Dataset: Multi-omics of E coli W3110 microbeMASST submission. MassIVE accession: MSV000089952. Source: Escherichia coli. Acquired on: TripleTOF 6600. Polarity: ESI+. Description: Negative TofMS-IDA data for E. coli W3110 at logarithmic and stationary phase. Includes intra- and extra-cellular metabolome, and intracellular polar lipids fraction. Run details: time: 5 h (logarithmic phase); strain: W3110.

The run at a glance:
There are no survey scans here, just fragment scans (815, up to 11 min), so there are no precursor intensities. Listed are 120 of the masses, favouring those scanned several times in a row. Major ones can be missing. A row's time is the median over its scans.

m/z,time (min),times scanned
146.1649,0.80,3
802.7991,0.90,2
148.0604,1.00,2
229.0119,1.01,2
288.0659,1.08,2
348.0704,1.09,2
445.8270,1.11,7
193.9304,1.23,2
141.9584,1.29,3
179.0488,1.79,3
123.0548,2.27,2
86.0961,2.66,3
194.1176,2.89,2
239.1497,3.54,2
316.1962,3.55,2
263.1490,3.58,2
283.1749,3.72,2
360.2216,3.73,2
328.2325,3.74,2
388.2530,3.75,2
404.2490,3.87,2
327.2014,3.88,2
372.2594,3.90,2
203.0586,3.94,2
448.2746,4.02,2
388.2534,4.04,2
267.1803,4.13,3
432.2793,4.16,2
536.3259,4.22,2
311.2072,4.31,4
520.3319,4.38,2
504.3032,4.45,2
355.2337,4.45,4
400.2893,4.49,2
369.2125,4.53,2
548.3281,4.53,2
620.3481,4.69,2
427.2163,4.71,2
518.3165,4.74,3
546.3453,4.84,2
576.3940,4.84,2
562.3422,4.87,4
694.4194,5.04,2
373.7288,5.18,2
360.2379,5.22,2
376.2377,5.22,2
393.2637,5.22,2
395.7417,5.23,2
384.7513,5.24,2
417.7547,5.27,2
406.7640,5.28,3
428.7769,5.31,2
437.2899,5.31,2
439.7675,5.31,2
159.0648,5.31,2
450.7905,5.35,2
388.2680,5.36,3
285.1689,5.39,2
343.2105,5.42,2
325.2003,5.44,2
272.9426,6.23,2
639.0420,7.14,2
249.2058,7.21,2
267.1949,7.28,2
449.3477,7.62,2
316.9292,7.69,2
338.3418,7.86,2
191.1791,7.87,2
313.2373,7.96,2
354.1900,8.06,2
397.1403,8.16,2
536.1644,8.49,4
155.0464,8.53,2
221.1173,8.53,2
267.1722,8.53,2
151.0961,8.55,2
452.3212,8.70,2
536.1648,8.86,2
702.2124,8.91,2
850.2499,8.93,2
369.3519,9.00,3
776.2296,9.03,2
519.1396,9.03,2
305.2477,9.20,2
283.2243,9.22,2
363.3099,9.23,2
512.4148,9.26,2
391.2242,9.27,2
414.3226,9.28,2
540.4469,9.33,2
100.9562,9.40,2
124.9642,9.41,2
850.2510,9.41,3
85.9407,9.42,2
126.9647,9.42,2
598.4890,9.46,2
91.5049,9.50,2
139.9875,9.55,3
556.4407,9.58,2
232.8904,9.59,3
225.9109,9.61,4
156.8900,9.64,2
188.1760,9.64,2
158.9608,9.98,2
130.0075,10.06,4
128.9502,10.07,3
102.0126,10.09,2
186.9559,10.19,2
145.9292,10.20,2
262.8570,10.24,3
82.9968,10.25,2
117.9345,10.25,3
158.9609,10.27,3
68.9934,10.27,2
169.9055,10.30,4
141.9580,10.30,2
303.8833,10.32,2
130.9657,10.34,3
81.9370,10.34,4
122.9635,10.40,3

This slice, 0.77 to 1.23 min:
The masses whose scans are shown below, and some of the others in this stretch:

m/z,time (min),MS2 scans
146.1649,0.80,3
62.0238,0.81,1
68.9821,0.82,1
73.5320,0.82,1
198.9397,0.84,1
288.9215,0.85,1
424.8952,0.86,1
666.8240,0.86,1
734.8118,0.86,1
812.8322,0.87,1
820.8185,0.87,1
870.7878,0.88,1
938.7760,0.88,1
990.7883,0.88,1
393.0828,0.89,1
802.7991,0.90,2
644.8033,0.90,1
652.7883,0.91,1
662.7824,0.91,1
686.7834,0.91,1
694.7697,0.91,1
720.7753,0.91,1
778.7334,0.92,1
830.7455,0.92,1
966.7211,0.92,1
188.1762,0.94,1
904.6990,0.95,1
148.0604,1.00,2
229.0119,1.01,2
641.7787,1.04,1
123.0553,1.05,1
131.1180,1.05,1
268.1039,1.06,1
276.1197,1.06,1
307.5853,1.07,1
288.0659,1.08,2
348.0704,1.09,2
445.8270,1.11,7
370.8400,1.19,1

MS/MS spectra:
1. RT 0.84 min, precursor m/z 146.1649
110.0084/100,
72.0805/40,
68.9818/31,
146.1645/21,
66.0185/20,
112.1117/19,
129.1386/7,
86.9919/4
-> The ion is C7H20N3+. This scan alone may not settle the call. Some main peaks are unassigned, so the spectrum may be mixed.

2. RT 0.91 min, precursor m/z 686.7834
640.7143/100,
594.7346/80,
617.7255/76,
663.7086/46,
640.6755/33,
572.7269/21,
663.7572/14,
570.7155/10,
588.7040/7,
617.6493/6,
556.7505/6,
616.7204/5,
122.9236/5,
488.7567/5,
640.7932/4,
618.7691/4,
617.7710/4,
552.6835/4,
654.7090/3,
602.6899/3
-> Reads as inorganic or metal-containing ion.

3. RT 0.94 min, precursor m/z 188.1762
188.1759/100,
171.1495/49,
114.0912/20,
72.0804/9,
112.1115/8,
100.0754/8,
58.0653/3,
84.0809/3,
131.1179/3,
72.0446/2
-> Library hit: N8-Acetylspermidine; C9H21N3O; [M+H]+; CC(O)=NCCCCNCCCN. Compound class: Carboximidic acids and derivatives.
Peak assignments:
  m/z 58.0653 C3H8N+
  m/z 72.0446 C3H6NO+
  m/z 72.0804 C4H10N+
  m/z 84.0809 C5H10N+
  m/z 100.0754 C5H10NO+ from *CCCN=C(C)O
  m/z 112.1115 C7H14N+ (loss of C2H8N2O)
  m/z 114.0912 C6H12NO+ from *CCCCN=C(C)O
  m/z 131.1179 C6H15N2O+ from *NCCCCN=C(C)O
  m/z 171.1495 C9H19N2O+ (loss of NH3)
  m/z 188.1759 C9H22N3O+ (precursor)

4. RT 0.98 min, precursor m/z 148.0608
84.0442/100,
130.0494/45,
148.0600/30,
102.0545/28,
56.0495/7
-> Level 2: glutamic acid | C5H9NO4 | [M+H]+ | NC(CCC(=O)O)C(=O)O.
Peak assignments:
  m/z 56.0495 C3H6N+ (loss of C2H4O4)
  m/z 84.0442 C4H6NO+ (loss of CH2O2 + H2O)
  m/z 102.0545 C4H8NO2+ (loss of CH2O2)
  m/z 130.0494 C5H8NO3+ (loss of H2O)
  m/z 148.0600 C5H10NO4+ (precursor)

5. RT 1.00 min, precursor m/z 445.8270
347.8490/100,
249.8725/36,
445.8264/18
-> Reads as inorganic or metal-containing ion.

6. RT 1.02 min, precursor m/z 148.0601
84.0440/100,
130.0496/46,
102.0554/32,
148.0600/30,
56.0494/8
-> [M+H]+ of C5H9NO4: glutamic acid, NC(CCC(=O)O)C(=O)O. Likely class: Carboxylic acids and derivatives.
Peak assignments:
  m/z 56.0494 C3H6N+ (loss of C2H4O4)
  m/z 84.0440 C4H6NO+ (loss of CH2O2 + H2O)
  m/z 102.0554 C4H8NO2+ (loss of CH2O2)
  m/z 130.0496 C5H8NO3+ (loss of H2O)
  m/z 148.0600 C5H10NO4+ (precursor)
Ranked candidates for C5H9NO4 [M+H]+:
  glutamic acid, NC(CCC(=O)O)C(=O)O (0.94)
  not listed (0.06)

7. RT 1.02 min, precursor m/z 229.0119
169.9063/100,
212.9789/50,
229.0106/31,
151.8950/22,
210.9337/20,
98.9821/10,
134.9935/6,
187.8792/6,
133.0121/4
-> Reads as inorganic or metal-containing ion.

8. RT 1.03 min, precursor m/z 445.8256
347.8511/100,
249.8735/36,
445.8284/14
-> Reads as inorganic or metal-containing ion.

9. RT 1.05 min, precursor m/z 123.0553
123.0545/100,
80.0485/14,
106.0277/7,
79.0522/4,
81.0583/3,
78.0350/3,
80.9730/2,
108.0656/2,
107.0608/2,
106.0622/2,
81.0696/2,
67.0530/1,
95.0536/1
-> Likely formula C6H6N2O ([M+H]+, ion C6H7N2O+).
Peak assignments:
  m/z 67.0530 C5H7+ (loss of CN2O)
  m/z 80.0485 C5H6N+ (loss of HNCO)
  m/z 106.0277 C6H4NO+ (loss of NH3)
  m/z 123.0545 C6H7N2O+ (precursor)
Ranked candidates for C6H6N2O [M+H]+:
  Nicotinamide, NC(=O)c1cccnc1 (0.39)
  not listed (0.61)

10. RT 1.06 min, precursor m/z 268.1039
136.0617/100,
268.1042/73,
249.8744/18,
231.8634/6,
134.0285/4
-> Likely formula C10H13N5O4 ([M+H]+, ion C10H14N5O4+).
Peak assignments:
  m/z 136.0617 C5H6N5+
  m/z 268.1042 C10H14N5O4+ (precursor)
Ranked candidates for C10H13N5O4 [M+H]+:
  Adenosine, Nc1ncnc2c1ncn2C1OC(CO)C(O)C1O (0.38)
  2-(hydroxymethyl)-5-(2-imino-1H-purin-9-yl)oxolane-3,4-diol, N=c1nc2c(c[nH]1)ncn2C1OC(CO)C(O)C1O (0.04)
  not listed (0.58)

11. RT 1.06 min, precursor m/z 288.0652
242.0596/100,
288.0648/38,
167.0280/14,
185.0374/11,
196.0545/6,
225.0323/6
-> Likely formula C10H13N3O5S ([M+H]+, ion C10H14N3O5S+).
Peak assignments:
  m/z 167.0280 C7H7N2OS+
  m/z 185.0374 C7H9N2O2S+
  m/z 196.0545 C8H10N3OS+ (loss of C2H4O4)
  m/z 225.0323 C9H9N2O3S+ (loss of CH5NO2)
  m/z 242.0596 C9H12N3O3S+ (loss of CH2O2)
  m/z 288.0648 C10H14N3O5S+ (precursor)
Ranked candidates for C10H13N3O5S [M+H]+:
  NC(CCc1nc(C(=O)NCC(=O)O)cs1)C(=O)O (0.34)
  not listed (0.66)

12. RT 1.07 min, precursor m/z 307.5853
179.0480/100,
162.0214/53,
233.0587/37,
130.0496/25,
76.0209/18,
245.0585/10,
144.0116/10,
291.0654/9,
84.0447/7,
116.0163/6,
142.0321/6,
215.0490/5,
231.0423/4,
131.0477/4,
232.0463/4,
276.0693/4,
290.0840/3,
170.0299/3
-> Low-mass fragments fit 84.0447 C4H6NO+. No confident formula. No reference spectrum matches.

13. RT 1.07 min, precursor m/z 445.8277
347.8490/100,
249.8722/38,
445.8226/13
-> Reads as inorganic or metal-containing ion.

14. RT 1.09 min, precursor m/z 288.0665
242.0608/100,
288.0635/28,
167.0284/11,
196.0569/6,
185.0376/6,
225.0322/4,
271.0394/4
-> The ion is C10H14N3O5S+. This scan alone may not settle the call.

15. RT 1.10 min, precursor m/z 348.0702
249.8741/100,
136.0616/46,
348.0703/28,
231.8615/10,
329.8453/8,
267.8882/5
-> The ion is C10H15N5O7P+. Some main peaks are unassigned, so the spectrum may be mixed.

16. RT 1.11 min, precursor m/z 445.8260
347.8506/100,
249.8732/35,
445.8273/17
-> Reads as inorganic or metal-containing ion.

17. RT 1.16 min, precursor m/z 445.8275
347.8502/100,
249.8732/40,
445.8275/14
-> Reads as inorganic or metal-containing ion.

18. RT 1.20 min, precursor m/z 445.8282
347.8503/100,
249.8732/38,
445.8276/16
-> Reads as inorganic or metal-containing ion.

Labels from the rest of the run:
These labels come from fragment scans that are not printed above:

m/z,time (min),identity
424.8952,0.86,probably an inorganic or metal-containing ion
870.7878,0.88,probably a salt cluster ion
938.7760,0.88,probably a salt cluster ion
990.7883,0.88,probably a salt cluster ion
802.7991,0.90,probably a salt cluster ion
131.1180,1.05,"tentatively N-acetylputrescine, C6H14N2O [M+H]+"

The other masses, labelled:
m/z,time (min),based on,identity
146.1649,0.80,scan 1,probably C7H20N3+ (the spectrum may be mixed)
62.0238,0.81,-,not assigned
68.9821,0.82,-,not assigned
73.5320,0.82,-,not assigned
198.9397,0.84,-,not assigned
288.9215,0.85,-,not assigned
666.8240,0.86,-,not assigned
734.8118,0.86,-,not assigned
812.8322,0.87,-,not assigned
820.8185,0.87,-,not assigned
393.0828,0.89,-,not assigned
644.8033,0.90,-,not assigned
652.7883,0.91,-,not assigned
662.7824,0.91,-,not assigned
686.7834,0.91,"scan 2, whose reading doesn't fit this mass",not assigned
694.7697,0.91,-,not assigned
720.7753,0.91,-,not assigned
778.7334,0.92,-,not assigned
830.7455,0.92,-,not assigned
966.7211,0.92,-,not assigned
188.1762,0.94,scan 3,"putatively N8-Acetylspermidine, C9H21N3O [M+H]+"
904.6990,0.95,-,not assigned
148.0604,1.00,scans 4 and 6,"putatively glutamic acid, C5H9NO4 [M+H]+"
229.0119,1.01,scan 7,probably an inorganic or metal-containing ion
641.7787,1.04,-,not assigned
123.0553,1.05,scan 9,probably C6H6N2O [M+H]+
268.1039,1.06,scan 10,probably C10H13N5O4 [M+H]+
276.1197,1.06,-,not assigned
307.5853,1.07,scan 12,not assigned
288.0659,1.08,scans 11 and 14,probably C10H13N3O5S [M+H]+
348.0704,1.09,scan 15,probably C10H15N5O7P+ (the spectrum may be mixed)
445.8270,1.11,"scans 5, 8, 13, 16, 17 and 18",probably an inorganic or metal-containing ion
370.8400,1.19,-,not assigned